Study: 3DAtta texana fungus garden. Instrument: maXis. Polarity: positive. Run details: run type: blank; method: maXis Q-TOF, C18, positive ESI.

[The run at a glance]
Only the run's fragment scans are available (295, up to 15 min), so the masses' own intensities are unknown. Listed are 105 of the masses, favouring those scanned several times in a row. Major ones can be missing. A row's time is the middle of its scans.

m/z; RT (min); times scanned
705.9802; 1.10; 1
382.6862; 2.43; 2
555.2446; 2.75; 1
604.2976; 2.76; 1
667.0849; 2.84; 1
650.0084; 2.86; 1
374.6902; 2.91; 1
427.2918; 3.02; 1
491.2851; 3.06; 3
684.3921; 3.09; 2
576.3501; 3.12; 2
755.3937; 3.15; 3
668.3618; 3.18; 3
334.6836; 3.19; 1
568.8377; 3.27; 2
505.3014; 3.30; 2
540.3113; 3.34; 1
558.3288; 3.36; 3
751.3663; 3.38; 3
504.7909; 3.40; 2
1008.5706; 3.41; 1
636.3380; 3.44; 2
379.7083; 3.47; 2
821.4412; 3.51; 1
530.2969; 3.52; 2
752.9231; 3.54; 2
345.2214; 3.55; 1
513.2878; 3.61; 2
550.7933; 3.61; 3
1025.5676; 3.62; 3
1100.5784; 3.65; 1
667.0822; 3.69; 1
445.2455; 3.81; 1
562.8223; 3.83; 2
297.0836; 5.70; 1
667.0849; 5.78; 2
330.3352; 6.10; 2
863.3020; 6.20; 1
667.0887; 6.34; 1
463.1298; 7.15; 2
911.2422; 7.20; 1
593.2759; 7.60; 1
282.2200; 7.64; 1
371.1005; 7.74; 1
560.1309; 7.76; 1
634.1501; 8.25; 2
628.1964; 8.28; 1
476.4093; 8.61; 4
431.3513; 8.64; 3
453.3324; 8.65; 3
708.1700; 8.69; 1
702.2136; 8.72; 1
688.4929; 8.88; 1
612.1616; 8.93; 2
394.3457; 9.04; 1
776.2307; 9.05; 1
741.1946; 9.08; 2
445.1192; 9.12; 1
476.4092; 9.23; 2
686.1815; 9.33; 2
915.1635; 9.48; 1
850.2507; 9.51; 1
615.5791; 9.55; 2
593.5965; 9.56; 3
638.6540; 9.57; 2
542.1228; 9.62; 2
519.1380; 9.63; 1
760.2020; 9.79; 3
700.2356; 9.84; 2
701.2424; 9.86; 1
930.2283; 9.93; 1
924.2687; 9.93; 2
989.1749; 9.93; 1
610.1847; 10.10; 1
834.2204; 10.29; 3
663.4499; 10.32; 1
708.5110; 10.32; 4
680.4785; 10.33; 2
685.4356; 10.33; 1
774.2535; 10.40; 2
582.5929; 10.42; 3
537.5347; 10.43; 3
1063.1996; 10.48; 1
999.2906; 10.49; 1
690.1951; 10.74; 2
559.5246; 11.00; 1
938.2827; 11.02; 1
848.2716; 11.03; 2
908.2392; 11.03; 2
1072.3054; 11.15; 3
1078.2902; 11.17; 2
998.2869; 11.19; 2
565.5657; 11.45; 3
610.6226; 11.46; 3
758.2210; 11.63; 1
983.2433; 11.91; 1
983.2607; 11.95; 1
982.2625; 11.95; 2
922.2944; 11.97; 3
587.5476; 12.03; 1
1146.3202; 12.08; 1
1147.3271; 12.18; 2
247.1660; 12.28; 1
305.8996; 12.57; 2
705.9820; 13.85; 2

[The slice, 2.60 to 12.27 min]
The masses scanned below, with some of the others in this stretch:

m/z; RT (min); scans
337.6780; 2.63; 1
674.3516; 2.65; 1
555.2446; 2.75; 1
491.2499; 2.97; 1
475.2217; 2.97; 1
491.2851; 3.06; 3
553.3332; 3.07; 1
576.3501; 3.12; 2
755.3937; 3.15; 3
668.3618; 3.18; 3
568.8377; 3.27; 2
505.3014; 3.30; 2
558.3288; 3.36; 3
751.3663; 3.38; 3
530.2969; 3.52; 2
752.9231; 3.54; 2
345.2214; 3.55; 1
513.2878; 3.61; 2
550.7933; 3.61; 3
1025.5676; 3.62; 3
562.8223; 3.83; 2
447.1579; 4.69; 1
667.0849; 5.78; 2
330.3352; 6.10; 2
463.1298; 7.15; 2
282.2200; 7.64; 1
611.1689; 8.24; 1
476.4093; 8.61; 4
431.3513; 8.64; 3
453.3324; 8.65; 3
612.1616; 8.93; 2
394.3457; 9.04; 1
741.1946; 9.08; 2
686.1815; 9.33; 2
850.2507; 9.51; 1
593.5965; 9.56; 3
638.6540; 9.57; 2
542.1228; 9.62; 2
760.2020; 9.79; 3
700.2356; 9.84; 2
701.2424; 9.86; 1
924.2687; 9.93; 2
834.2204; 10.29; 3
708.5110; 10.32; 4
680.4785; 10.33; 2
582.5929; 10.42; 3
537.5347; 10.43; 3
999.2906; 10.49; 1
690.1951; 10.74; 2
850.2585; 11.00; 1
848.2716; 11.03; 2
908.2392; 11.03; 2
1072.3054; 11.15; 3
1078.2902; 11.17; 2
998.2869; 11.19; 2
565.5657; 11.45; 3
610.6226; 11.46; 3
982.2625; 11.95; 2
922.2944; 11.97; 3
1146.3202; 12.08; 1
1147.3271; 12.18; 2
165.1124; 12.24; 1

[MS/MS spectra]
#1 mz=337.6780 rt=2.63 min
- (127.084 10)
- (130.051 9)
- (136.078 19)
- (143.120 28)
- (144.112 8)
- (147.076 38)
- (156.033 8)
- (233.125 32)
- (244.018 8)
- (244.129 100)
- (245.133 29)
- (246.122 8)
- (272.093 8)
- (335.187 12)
Low-mass fragments fit 130.051 C5H8NO3+.

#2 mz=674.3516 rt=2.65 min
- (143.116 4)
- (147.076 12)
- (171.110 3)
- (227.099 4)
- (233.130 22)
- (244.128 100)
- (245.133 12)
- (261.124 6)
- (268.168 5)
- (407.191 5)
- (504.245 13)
[M+H]+ of C32H47N7O9; a weak lead is CC(N)C(=O)NC(C(=O)N1CCCC1C(=O)NC(Cc1ccc(O)cc1)C(=O)N1CCCC1C(=O)NC(CCC(N)=O)C(=O)O)C(C)C or something close to it. Estimated probability 0.50.
Fragment ions:
- 407.191 C19H27N4O6+
- 268.168 C18H22NO+
- 261.124 C14H17N2O3+
- 244.128 C10H18N3O4+
- 227.099 C5H15N4O6+
- 147.076 C5H11N2O3+

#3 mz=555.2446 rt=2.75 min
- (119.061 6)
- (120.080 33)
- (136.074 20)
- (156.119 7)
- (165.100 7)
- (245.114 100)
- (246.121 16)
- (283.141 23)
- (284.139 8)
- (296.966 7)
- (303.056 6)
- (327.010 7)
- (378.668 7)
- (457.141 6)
Best ion formula, uncertain: C28H35N4O8+. Estimated probability 0.61.
Fragment ions:
- 284.139 C16H18N3O2+
- 245.114 C10H17N2O5+
- 136.074 C6H8N4+•
- 120.080 C8H10N+
- 119.061 C7H7N2+
Possible structures for C28H34N4O8 [M+H]+ (probability):
- NC(Cc1ccccc1)C(=O)NC(Cc1ccc(O)cc1)C(=O)N1CCCC1C(=O)NC(CCC(=O)O)C(=O)O (in silico) 0.10
- NC(Cc1ccc(O)cc1)C(=O)NC(Cc1ccccc1)C(=O)N1CCCC1C(=O)NC(CCC(=O)O)C(=O)O (in silico) 0.03
- other 0.87

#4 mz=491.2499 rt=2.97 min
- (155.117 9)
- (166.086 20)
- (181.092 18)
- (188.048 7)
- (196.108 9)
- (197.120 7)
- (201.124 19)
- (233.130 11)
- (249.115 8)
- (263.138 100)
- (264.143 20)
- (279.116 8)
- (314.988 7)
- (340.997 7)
Best ion formula, uncertain: C24H35N4O7+. Estimated probability 0.60.
Fragment ions:
- 263.138 C14H19N2O3+
- 201.124 C9H17N2O3+
- 196.108 C9H14N3O2+
- 181.092 C4H13N4O4+
- 166.086 C9H12NO2+
- 155.117 C8H15N2O+
Possible structures for C24H34N4O7 [M+H]+ (probability):
- CCC(C)C(NC(=O)C(N)CC(=O)O)C(=O)N1CCCC1C(=O)NC(Cc1ccccc1)C(=O)O 0.20
- other 0.80

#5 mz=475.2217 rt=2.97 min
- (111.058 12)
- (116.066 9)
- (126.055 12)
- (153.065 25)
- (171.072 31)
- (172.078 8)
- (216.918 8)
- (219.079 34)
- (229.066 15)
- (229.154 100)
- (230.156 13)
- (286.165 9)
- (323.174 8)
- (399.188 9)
Best ion formula, uncertain: C20H35N4O7S+. Estimated probability 0.62.
Fragment ions:
- 323.174 C12H27N4O4S+
- 286.165 C14H24NO5+
- 229.154 C11H21N2O3+
- 229.066 C12H11N3S+•
- 153.065 C7H9N2O2+
- 126.055 C6H8NO2+

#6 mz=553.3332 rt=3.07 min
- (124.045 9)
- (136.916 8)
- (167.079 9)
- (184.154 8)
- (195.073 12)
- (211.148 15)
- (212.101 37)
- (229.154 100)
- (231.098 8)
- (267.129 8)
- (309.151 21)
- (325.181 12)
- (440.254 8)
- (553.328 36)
Best ion formula, uncertain: C26H45N6O7+. The call may need more than this one scan. Estimated probability 0.57.
Fragment ions:
- 553.328 C26H45N6O7+ (precursor)
- 440.254 C25H34N3O4+
- 325.181 C10H25N6O6+
- 309.151 C9H21N6O6+
- 267.129 C8H19N4O6+
- 229.154 C11H21N2O3+
- 211.148 C16H19+
- 195.073 C4H11N4O5+
Possible structures for C26H44N6O7 [M+H]+ (probability):
- CC(C)CC(N)C(=O)N1CCCC1C(=O)NC(C(=O)N1CCCC1C(=O)NC(CCC(N)=O)C(=O)O)C(C)C 0.26
- CCC(C)C(N)C(=O)N1CCCC1C(=O)NC(C(=O)N1CCCC1C(=O)NC(CCC(N)=O)C(=O)O)C(C)C (in silico) 0.03
- other 0.71

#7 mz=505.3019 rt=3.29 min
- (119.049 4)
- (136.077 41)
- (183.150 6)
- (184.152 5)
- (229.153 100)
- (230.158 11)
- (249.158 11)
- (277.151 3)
[M+H]+ of C26H40N4O6; a weak lead is CCC(C)C(NC(=O)C1CCCN1C(=O)C(NC(=O)C(N)Cc1ccc(O)cc1)C(C)CC)C(=O)O or something close to it. Estimated probability 0.52.
Fragment ions:
- 229.153 C11H21N2O3+
- 183.150 C10H19N2O+
- 119.049 C8H7O+
Possible structures for C26H40N4O6 [M+H]+ (probability):
- CCC(C)C(NC(=O)C1CCCN1C(=O)C(NC(=O)C(N)Cc1ccc(O)cc1)C(C)CC)C(=O)O 0.38
- CCC(C)C(NC(=O)C1CCCN1C(=O)C(CC(C)C)NC(=O)C(N)Cc1ccc(O)cc1)C(=O)O (in silico) 0.03
- CCC(C)C(NC(=O)C(N)Cc1ccc(O)cc1)C(=O)N1CCCC1C(=O)NC(CC(C)C)C(=O)O (in silico) 0.03
- other 0.56

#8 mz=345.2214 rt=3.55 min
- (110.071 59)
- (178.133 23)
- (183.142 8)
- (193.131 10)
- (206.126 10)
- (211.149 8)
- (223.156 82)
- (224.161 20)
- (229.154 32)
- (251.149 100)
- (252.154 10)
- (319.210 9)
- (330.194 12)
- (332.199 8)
Likely magnesium adduct ion: MgC13H34N2O5Na+. Estimated probability 0.51.

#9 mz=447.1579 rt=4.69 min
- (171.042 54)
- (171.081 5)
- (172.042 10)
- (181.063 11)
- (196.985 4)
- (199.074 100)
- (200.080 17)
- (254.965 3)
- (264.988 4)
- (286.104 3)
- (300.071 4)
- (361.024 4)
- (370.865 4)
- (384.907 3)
Ion C22H27N2O6S+, likely [M+H]+ of C22H26N2O6S; structure open. Estimated probability 0.72. Class: Carboxylic acids and derivatives.
Fragment ions:
- 181.063 C5H13N2O3S+
- 171.081 C12H11O+

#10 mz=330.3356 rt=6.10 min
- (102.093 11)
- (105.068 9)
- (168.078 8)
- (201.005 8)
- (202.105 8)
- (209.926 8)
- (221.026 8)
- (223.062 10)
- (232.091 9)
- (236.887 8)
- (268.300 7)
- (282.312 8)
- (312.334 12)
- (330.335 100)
Best ion formula, uncertain: C20H44NO2+.

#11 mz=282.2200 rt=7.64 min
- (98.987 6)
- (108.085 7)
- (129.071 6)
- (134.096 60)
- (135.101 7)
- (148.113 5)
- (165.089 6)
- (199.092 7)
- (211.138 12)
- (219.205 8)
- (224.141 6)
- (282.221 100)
Low-mass fragments fit 148.113 C10H14N+, 134.096 C9H12N+. Tentative formulas, best first: C20H28N+, score 0.18.

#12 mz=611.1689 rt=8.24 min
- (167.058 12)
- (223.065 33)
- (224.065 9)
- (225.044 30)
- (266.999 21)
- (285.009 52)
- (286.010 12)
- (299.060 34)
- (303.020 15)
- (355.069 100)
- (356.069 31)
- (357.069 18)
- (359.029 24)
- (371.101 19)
Reads as siloxane background ion. Estimated probability 0.95.

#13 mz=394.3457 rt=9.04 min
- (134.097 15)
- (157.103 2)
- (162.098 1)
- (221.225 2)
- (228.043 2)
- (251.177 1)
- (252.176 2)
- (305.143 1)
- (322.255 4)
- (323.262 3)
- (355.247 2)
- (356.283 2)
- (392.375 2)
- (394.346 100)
Likely DODPA, CC(C)(C)CC(C)(C)c1ccc(Nc2ccc(C(C)(C)CC(C)(C)C)cc2)cc1 (C28H43N, [M+H]+). Estimated probability 0.81. Class: Benzene and substituted derivatives.
Fragment ions:
- 394.346 C28H44N+ (precursor)
- 323.262 C23H33N+•
- 252.176 C18H22N+
- 221.225 C16H29+
- 134.097 C9H12N+
Possible structures for C28H43N [M+H]+ (probability):
- DODPA, CC(C)(C)CC(C)(C)c1ccc(Nc2ccc(C(C)(C)CC(C)(C)C)cc2)cc1 0.81
- CCC(C)CC(C)(C)c1ccc(Nc2ccc(C(C)(C)CC(C)(C)C)cc2)cc1 0.07
- other 0.12

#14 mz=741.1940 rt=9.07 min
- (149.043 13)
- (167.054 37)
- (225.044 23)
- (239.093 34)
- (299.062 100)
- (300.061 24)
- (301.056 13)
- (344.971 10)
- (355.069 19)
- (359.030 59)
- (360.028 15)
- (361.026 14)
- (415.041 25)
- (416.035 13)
Reads as siloxane background ion. Estimated probability 0.95.

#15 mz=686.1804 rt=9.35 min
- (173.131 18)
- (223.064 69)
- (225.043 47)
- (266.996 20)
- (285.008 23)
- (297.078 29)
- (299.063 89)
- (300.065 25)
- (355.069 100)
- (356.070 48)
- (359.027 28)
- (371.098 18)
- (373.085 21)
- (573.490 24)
Reads as siloxane background ion. Estimated probability 0.95.

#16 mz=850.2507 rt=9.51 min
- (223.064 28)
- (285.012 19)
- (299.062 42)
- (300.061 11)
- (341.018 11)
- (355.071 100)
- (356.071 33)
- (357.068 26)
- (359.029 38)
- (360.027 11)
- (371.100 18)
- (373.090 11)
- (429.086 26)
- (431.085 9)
Reads as siloxane background ion. Estimated probability 0.95.

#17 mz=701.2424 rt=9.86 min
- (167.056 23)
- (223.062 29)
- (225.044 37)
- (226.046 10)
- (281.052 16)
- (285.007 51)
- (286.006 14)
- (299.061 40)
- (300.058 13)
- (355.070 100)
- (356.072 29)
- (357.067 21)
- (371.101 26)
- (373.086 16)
Not annotated.

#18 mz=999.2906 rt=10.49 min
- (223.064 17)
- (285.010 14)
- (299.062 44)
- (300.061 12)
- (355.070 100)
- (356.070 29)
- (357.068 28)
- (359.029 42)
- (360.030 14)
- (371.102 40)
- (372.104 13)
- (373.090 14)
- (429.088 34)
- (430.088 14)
Reads as siloxane background ion. Estimated probability 0.95.

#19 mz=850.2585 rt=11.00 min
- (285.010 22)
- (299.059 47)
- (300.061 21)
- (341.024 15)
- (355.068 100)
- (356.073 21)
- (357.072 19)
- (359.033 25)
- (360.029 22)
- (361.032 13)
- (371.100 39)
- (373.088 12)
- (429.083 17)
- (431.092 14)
Reads as siloxane background ion. Estimated probability 0.95.

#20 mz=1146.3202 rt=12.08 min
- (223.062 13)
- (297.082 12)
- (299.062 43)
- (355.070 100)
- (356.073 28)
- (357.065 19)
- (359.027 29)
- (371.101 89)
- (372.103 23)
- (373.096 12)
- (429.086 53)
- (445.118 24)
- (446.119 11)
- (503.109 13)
Reads as siloxane background ion. Estimated probability 0.95.

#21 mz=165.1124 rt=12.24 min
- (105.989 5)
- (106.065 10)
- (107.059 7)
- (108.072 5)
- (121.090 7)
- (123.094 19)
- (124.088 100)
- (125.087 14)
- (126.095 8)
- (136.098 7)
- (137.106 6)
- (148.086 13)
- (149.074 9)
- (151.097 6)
Precursor loses NH3 to 148.086. Tentative formulas, best first: C8H13N4+, score 0.68. Under C8H13N4+: assigned product ions: 151.097 C7H11N4+, 148.086 C8H10N3+, 124.088 C6H10N3+, 107.059 C6H7N2+, 106.065 C7H8N+.

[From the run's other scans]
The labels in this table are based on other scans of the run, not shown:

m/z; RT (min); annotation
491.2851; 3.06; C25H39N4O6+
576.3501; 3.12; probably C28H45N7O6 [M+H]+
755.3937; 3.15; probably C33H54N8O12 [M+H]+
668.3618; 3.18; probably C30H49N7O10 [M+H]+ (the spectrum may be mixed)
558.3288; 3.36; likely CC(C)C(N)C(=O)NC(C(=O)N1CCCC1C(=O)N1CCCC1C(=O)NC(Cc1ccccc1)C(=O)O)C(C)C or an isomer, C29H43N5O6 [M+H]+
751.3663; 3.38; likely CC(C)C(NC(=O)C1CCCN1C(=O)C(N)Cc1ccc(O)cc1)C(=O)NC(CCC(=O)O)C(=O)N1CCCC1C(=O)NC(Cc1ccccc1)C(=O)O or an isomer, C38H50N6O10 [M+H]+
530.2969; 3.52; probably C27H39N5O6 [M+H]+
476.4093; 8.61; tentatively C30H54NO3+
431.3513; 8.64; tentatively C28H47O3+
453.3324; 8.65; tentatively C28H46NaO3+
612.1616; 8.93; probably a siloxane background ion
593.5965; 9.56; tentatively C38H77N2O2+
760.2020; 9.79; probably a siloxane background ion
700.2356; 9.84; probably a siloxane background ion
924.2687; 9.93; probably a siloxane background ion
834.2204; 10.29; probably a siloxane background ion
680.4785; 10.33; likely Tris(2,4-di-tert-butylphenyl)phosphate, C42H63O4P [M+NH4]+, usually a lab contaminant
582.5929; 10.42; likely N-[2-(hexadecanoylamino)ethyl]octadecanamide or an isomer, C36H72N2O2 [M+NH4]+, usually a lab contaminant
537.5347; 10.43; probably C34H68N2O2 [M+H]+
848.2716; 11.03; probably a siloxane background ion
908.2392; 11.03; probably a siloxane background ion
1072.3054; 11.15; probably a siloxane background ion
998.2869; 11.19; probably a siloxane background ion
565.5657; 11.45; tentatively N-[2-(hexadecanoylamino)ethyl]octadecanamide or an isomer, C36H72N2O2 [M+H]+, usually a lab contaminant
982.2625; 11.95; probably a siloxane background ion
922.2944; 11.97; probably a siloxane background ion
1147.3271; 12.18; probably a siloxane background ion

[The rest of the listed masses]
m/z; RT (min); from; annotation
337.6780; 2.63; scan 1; not assigned
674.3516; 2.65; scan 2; tentatively CC(N)C(=O)NC(C(=O)N1CCCC1C(=O)NC(Cc1ccc(O)cc1)C(=O)N1CCCC1C(=O)NC(CCC(N)=O)C(=O)O)C(C)C or an isomer, C32H47N7O9 [M+H]+
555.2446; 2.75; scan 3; tentatively C28H35N4O8+
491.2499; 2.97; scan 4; tentatively C24H35N4O7+
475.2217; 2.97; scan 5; tentatively C20H35N4O7S+
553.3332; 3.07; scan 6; tentatively C26H45N6O7+
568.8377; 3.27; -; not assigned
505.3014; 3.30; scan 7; tentatively CCC(C)C(NC(=O)C1CCCN1C(=O)C(NC(=O)C(N)Cc1ccc(O)cc1)C(C)CC)C(=O)O or an isomer, C26H40N4O6 [M+H]+
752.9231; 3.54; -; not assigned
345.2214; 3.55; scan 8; probably a magnesium adduct ion
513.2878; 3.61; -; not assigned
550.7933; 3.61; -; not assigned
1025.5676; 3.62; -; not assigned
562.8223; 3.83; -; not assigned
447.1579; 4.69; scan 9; probably C22H26N2O6S [M+H]+
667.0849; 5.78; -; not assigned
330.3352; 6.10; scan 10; tentatively C20H44NO2+
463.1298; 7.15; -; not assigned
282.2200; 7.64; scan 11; not assigned
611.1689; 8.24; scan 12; probably a siloxane background ion
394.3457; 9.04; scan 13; likely DODPA, C28H43N [M+H]+, usually a lab contaminant
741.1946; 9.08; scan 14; probably a siloxane background ion
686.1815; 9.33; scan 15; probably a siloxane background ion
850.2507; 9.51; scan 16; probably a siloxane background ion
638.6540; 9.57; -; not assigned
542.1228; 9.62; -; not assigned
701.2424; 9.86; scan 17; not assigned
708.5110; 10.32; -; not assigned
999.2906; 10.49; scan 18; probably a siloxane background ion
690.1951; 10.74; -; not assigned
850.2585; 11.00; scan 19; probably a siloxane background ion
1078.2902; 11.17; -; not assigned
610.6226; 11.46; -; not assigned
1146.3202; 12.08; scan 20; probably a siloxane background ion
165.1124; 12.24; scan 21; not assigned